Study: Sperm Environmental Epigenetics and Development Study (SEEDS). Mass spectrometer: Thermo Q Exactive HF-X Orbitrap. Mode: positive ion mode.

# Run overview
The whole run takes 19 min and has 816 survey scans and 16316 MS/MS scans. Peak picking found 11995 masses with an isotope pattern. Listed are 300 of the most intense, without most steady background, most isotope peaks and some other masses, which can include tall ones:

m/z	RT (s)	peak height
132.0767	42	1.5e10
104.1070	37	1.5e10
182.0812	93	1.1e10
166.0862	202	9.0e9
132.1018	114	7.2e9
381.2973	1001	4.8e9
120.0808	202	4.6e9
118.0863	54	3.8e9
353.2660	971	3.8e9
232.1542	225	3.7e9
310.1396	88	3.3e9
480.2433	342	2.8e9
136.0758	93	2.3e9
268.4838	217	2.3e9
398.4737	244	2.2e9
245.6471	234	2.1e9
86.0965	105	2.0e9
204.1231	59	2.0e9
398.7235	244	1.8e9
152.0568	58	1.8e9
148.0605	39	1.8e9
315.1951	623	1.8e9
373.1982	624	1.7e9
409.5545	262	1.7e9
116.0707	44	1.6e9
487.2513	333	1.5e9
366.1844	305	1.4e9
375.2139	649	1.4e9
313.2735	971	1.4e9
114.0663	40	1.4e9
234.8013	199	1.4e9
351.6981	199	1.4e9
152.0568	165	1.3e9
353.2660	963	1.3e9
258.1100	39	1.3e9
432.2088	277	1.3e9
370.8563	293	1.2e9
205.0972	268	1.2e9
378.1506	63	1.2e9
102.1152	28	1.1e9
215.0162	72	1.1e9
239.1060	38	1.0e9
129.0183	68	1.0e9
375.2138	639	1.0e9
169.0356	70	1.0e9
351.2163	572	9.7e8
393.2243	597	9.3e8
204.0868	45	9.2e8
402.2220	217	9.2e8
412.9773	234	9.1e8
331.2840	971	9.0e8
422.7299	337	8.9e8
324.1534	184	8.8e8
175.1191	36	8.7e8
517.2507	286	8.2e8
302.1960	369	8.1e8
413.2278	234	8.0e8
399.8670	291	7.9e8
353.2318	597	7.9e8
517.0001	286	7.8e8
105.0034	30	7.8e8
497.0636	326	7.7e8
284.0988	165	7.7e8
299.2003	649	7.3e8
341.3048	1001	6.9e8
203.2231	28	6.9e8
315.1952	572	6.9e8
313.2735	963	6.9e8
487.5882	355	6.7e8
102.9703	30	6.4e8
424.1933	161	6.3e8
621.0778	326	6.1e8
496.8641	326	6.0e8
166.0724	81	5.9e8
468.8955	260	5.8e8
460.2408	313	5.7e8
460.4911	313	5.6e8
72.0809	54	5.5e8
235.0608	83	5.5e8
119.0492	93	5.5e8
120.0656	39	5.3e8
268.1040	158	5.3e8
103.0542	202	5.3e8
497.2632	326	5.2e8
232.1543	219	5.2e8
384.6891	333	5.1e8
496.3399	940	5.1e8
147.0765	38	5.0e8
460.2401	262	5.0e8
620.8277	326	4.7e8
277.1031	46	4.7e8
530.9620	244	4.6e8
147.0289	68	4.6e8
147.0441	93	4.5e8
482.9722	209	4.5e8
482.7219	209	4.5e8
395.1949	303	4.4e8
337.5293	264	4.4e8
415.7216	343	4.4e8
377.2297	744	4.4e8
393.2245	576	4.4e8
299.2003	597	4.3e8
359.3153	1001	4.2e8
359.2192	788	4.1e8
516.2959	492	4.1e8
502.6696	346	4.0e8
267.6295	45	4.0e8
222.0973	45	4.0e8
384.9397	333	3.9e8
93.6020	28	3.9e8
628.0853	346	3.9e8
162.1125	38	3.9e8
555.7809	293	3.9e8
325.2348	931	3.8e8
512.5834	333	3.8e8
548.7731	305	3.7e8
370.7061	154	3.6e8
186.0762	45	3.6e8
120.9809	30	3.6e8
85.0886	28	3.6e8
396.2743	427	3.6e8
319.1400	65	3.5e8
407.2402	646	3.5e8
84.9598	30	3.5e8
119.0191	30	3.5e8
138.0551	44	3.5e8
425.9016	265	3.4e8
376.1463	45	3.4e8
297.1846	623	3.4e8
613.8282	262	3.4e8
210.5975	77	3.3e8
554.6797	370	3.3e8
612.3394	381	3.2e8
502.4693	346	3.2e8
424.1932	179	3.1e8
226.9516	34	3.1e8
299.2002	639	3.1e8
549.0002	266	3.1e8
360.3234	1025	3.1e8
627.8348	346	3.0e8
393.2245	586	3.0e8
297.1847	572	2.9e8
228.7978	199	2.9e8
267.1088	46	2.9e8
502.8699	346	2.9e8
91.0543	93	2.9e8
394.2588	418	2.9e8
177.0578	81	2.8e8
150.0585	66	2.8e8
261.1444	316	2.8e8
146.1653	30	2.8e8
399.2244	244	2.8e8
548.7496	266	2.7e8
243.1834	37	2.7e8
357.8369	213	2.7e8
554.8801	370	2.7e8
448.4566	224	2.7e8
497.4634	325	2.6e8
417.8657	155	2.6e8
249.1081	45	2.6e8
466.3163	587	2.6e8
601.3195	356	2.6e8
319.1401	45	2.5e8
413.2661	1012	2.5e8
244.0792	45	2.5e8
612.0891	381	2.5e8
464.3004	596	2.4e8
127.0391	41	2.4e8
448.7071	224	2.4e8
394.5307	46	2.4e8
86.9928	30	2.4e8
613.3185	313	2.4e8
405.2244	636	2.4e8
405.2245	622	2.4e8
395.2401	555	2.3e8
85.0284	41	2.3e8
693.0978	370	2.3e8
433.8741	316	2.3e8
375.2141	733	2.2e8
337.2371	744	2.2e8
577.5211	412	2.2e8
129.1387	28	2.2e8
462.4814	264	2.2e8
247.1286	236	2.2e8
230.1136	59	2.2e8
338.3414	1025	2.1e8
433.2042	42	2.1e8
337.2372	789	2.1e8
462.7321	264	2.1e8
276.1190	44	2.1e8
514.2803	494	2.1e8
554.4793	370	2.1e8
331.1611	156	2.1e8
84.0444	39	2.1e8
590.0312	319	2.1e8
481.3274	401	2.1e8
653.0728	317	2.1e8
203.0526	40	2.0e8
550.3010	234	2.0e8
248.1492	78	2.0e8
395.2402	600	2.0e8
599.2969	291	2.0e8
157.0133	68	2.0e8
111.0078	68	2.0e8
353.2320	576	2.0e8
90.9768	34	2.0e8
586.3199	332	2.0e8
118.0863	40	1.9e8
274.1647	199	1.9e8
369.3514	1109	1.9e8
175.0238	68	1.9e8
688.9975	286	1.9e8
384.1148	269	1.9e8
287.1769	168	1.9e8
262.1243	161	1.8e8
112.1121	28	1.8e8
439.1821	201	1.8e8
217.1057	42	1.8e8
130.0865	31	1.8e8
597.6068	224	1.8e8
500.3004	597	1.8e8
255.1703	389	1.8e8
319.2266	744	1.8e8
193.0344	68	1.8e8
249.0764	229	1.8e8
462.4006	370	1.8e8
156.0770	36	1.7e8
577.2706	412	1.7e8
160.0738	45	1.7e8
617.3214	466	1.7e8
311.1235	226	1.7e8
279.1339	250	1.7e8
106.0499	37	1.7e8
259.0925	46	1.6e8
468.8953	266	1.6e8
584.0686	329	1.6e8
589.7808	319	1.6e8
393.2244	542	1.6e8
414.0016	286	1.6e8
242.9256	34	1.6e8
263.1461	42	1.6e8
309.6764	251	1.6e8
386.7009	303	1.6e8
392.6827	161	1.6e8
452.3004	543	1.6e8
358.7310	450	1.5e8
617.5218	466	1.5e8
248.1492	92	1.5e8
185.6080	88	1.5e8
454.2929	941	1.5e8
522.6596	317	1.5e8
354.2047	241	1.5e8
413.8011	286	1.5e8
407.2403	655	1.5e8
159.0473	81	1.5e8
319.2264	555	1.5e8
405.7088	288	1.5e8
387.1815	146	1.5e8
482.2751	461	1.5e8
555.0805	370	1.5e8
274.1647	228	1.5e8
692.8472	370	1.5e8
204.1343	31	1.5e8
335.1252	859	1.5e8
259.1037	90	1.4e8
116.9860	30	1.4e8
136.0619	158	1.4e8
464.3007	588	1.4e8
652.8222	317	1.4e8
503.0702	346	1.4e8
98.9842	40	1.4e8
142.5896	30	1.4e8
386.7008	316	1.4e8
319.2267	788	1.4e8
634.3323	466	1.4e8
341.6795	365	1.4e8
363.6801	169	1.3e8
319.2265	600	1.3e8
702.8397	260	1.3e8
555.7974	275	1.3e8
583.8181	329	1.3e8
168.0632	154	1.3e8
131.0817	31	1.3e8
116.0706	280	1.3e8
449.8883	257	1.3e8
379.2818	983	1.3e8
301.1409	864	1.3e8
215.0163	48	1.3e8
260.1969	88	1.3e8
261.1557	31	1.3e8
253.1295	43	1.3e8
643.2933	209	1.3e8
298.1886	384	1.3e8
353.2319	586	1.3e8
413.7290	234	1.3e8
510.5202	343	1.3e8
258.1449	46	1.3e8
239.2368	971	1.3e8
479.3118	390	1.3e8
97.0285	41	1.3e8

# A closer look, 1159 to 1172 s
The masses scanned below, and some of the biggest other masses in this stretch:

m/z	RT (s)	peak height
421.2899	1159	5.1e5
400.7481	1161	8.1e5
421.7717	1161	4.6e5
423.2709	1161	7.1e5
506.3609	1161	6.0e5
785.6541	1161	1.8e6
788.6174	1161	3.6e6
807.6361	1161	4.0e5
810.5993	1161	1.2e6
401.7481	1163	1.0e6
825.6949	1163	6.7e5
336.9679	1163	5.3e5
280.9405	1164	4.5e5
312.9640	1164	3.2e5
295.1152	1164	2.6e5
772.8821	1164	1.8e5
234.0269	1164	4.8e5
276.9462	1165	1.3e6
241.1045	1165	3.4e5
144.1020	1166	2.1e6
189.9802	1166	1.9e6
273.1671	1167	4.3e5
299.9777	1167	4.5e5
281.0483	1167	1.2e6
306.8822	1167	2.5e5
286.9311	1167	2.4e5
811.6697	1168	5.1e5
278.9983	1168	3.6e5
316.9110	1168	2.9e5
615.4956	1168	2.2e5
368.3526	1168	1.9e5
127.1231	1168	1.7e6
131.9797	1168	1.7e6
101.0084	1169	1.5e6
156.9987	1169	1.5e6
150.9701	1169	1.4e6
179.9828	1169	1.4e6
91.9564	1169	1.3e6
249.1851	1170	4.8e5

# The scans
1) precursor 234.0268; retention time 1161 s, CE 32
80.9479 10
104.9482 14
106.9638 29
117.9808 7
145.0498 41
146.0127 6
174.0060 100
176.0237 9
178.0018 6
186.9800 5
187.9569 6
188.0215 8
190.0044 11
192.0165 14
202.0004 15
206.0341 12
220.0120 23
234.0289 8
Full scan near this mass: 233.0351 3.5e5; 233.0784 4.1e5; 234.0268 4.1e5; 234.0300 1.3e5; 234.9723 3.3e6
Candidate ion formulas, none certain: C6H9N3O5P+, score 0.10. Precursor loses CH4O to 202.0004, C2H2O to 192.0165, C2H4O2 to 174.0060. By mass alone: 145.0498 C6H9O4+.

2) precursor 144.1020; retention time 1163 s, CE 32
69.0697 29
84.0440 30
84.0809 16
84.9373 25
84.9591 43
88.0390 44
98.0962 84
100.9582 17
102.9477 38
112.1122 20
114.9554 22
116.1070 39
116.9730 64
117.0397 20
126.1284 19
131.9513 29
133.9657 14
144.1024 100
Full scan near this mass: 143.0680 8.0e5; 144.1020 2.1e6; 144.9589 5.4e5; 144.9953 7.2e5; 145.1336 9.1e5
Ion formula C7H14NO2+; adduct and structure open.

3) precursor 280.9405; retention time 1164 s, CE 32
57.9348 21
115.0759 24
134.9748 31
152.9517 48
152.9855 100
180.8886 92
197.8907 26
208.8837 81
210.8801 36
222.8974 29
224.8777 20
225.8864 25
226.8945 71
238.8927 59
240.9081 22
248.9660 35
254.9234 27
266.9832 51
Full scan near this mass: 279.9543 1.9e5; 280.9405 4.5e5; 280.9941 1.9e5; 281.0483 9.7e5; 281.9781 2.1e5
Reads as inorganic or metal-containing ion. The spectrum may be mixed.

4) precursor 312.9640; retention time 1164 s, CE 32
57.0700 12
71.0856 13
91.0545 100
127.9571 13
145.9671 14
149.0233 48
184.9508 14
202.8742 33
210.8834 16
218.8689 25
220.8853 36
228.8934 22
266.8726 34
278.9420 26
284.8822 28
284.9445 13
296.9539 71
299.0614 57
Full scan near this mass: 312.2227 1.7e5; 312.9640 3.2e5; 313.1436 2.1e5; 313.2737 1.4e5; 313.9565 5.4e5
Reads as inorganic or metal-containing ion. The spectrum may be mixed.

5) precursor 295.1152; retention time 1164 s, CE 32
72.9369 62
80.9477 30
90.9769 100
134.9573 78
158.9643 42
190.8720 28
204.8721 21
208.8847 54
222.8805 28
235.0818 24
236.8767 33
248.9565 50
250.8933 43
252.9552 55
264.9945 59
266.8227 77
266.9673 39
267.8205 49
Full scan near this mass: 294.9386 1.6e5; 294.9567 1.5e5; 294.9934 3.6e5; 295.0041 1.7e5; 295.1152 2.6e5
Reads as inorganic or metal-containing ion. This scan alone may not settle the call. The spectrum may be mixed.

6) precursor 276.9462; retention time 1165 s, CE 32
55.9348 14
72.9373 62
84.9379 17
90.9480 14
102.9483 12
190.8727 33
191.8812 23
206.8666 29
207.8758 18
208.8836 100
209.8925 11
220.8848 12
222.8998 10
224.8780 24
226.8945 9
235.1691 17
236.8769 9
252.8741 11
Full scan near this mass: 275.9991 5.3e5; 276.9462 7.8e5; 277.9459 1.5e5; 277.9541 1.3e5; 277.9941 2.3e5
Reads as inorganic or metal-containing ion.

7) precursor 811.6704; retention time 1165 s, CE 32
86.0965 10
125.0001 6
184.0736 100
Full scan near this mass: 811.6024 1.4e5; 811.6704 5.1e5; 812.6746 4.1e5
Likely the lipid SM 42:3;O2 (C47H91N2O6P, [M+H]+).
Annotated peaks: 184.0736 = C5H15NO4P+; 125.0001 = C2H6O4P+; 86.0965 = C5H12N+

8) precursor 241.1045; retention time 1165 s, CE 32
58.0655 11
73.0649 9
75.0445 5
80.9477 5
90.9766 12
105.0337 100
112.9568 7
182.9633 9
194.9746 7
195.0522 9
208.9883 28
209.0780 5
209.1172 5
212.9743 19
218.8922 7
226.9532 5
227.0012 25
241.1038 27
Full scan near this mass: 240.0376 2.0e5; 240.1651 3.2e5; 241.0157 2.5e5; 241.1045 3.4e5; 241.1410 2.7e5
By mass alone: 75.0445 C3H7O2+, 73.0649 C4H9O+, 58.0655 C3H8N+. The spectrum may be mixed.

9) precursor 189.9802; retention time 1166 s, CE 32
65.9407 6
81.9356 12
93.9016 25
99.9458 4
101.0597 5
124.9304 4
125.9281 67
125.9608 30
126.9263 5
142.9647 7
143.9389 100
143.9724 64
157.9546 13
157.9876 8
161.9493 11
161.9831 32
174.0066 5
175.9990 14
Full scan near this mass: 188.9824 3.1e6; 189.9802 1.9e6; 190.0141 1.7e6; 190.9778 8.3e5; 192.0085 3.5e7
Reads as inorganic or metal-containing ion. The spectrum may be mixed.

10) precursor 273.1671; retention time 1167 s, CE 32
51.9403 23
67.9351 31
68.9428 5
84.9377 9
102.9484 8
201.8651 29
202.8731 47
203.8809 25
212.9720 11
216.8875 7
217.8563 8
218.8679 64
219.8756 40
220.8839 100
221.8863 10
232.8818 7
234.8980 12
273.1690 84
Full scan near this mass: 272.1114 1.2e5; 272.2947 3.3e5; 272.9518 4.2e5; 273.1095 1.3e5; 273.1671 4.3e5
Reads as inorganic or metal-containing ion. The spectrum may be mixed.

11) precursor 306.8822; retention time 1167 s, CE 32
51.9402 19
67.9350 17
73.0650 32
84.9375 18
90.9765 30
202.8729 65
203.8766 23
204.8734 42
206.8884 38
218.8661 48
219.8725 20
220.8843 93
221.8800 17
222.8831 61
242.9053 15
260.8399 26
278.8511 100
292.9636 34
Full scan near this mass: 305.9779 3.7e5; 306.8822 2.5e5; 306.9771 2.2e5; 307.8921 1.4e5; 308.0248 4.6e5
Reads as inorganic or metal-containing ion. The spectrum may be mixed.

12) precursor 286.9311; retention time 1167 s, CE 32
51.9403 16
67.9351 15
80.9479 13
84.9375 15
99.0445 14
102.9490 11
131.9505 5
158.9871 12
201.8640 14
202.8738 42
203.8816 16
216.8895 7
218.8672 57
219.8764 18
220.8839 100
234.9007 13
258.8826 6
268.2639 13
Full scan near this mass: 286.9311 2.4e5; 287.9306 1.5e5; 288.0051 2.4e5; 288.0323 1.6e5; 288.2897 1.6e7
Reads as inorganic or metal-containing ion.

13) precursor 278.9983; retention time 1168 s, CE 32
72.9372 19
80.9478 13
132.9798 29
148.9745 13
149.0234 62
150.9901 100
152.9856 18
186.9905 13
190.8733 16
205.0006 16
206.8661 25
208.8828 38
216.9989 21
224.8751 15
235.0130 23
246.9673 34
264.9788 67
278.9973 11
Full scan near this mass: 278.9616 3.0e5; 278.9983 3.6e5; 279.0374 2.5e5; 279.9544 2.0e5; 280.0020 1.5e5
Reads as inorganic or metal-containing ion. The spectrum may be mixed.

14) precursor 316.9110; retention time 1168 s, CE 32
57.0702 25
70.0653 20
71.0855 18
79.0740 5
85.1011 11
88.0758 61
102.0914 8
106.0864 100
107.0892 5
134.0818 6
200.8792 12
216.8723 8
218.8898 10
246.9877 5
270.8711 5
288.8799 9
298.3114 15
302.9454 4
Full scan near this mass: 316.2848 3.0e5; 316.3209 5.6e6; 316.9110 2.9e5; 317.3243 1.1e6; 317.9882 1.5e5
By mass alone: 106.0864 C4H12NO2+, 102.0914 C5H12NO+, 88.0758 C4H10NO+, 85.1011 C6H13+, 71.0855 C5H11+, 70.0653 C4H8N+, 57.0702 C4H9+. Commonly read as 70.0653 (proline immonium), though other structures fit. The spectrum may be mixed.

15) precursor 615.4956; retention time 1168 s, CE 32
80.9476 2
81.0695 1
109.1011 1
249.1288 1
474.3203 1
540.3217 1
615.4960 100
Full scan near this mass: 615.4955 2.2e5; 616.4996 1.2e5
Best ion formula, uncertain: C37H68NaO5+. This scan alone may not settle the call.

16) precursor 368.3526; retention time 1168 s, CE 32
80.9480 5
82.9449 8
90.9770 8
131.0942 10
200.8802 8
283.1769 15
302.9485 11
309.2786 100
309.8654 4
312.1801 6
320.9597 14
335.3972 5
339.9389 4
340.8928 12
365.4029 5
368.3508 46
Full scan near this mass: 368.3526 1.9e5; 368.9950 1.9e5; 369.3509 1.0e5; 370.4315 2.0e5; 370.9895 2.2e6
Best ion formula, uncertain: C23H46NO2+.
Annotated peaks: 368.3508 = C23H46NO2+ precursor; 309.2786 = C20H37O2+ (C3H9N lost)

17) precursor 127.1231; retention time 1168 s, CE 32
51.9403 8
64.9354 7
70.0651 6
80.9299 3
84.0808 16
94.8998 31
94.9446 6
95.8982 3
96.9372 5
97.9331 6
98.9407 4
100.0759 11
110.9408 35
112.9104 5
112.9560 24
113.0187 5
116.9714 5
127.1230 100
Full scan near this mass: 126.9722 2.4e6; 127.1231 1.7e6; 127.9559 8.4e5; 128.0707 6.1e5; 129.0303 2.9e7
Best ion formula, uncertain: C7H15N2+. This spectrum alone may not be enough to confirm it. The spectrum may be mixed.

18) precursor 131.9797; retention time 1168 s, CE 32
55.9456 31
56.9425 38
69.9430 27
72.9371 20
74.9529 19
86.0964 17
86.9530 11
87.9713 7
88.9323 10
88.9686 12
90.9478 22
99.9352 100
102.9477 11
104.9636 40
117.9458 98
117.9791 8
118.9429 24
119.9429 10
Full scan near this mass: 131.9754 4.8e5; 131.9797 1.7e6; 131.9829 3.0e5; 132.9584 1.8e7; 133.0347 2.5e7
Reads as inorganic or metal-containing ion. The spectrum may be mixed.

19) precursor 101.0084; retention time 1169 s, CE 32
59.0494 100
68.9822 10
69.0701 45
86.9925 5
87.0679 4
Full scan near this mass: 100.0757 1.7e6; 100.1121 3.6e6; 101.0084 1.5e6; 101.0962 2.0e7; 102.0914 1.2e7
Unassigned. The spectrum may be mixed.

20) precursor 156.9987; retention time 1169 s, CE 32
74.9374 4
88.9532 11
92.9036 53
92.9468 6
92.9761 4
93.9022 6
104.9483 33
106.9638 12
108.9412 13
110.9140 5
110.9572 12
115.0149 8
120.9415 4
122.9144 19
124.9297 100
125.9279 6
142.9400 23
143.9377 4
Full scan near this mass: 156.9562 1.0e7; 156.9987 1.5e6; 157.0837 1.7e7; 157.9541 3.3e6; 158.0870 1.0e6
Reads as inorganic or metal-containing ion. The spectrum may be mixed.

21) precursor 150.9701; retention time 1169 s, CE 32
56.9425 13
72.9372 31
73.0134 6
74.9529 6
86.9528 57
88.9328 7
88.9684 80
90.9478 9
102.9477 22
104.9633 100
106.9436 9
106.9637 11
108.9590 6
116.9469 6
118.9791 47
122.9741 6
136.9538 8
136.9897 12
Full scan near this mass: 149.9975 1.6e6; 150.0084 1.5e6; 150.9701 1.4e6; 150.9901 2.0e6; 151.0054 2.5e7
Reads as inorganic or metal-containing ion. The spectrum may be mixed.

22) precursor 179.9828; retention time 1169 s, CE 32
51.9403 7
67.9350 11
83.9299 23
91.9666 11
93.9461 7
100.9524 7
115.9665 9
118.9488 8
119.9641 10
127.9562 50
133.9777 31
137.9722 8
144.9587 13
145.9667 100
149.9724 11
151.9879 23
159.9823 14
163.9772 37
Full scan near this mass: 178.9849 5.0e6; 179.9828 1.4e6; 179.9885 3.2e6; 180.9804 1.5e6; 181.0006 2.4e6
Reads as inorganic or metal-containing ion. The spectrum may be mixed.

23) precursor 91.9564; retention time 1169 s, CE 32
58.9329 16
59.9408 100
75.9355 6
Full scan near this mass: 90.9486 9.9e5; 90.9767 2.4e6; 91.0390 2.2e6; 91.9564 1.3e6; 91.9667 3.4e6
Reads as inorganic or metal-containing ion. The spectrum may be mixed.

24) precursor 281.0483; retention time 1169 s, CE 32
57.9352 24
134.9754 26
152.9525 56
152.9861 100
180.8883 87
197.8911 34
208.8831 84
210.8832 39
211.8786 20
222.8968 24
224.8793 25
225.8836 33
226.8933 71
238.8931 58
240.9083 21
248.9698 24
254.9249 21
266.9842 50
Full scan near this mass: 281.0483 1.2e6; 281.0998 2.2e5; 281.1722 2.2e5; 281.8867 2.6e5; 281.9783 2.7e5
Reads as inorganic or metal-containing ion.

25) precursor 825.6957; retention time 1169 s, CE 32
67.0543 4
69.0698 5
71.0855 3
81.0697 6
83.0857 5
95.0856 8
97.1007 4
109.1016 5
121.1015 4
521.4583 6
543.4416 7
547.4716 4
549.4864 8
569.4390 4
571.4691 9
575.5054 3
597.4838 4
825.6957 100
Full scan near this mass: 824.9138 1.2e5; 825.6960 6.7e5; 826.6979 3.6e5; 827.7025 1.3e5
Best ion formula, uncertain: C51H94NaO6+.
Annotated peaks: 825.6957 = C51H94NaO6+ precursor; 597.4838 = C37H66NaO4+; 575.5054 = C37H67O4+; 571.4691 = C35H64NaO4+; 543.4416 = C35H59O4+; 521.4583 = C33H61O4+; 121.1015 = C9H13+; 109.1016 = C8H13+; 97.1007 = C7H13+; 95.0856 = C7H11+; 83.0857 = C6H11+; 81.0697 = C6H9+; 71.0855 = C5H11+; 69.0698 = C5H9+; 67.0543 = C5H7+

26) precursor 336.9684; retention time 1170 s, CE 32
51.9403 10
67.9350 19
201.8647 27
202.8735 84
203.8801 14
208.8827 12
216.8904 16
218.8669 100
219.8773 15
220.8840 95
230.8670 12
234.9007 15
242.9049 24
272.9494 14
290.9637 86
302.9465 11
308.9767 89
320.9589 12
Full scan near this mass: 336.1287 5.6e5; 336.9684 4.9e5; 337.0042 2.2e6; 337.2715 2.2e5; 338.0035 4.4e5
Reads as inorganic or metal-containing ion. The spectrum may be mixed.

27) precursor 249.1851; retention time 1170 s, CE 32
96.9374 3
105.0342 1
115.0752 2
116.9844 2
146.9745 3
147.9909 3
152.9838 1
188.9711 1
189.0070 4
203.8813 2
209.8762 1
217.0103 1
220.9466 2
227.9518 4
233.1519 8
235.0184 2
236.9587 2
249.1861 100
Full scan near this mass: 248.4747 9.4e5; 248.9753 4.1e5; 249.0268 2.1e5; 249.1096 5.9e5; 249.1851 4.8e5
By mass alone: 115.0752 C6H11O2+. The spectrum may be mixed.

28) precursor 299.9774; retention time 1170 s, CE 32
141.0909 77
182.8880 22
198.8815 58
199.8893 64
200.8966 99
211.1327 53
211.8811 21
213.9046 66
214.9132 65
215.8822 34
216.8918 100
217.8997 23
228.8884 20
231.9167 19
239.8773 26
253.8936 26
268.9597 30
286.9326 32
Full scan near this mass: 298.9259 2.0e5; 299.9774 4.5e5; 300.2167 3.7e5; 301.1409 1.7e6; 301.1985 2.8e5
Reads as inorganic or metal-containing ion. The spectrum may be mixed.

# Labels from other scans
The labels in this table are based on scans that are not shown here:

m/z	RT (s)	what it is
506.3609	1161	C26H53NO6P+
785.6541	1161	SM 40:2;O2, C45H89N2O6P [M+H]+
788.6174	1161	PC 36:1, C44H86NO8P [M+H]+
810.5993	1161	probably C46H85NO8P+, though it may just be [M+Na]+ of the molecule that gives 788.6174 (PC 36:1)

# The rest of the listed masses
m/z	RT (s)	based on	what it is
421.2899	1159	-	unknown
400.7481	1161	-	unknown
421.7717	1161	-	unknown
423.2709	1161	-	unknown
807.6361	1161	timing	probably [M+Na]+ of the molecule that gives 785.6541 (SM 40:2;O2)
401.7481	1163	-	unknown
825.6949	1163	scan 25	tentatively C51H94NaO6+
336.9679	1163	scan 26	probably an inorganic or metal-containing ion
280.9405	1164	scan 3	probably an inorganic or metal-containing ion
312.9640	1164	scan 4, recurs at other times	probably an inorganic or metal-containing ion (perhaps background, or a peak's tail)
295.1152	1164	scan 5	probably an inorganic or metal-containing ion
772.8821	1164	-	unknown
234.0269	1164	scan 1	unknown
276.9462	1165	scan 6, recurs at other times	probably an inorganic or metal-containing ion (perhaps background, or a peak's tail)
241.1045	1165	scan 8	unknown
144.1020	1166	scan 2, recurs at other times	probably C7H14NO2+ (perhaps background, or a peak's tail)
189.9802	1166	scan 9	probably an inorganic or metal-containing ion
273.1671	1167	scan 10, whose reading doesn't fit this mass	unknown
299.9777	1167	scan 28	probably an inorganic or metal-containing ion
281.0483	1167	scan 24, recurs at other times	probably an inorganic or metal-containing ion (perhaps background, or a peak's tail)
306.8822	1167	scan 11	probably an inorganic or metal-containing ion
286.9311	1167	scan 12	probably an inorganic or metal-containing ion
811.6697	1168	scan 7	likely SM 42:3;O2, C47H91N2O6P [M+H]+
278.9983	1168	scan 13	probably an inorganic or metal-containing ion
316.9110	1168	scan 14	unknown
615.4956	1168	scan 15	tentatively C37H68NaO5+
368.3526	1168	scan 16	tentatively C23H46NO2+
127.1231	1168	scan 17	tentatively C7H15N2+ (the spectrum may be mixed)
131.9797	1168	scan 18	probably an inorganic or metal-containing ion
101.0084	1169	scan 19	unknown
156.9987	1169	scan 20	probably an inorganic or metal-containing ion
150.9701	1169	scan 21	probably an inorganic or metal-containing ion
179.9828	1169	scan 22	probably an inorganic or metal-containing ion
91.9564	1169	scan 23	probably an inorganic or metal-containing ion
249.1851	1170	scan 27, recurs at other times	unknown (perhaps background, or a peak's tail)

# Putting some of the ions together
- At 1161 s, 2 masses probably come from one molecule, SM 40:2;O2 (C45H89N2O6P): 785.6541 [M+H]+ and 807.6361 [M+Na]+.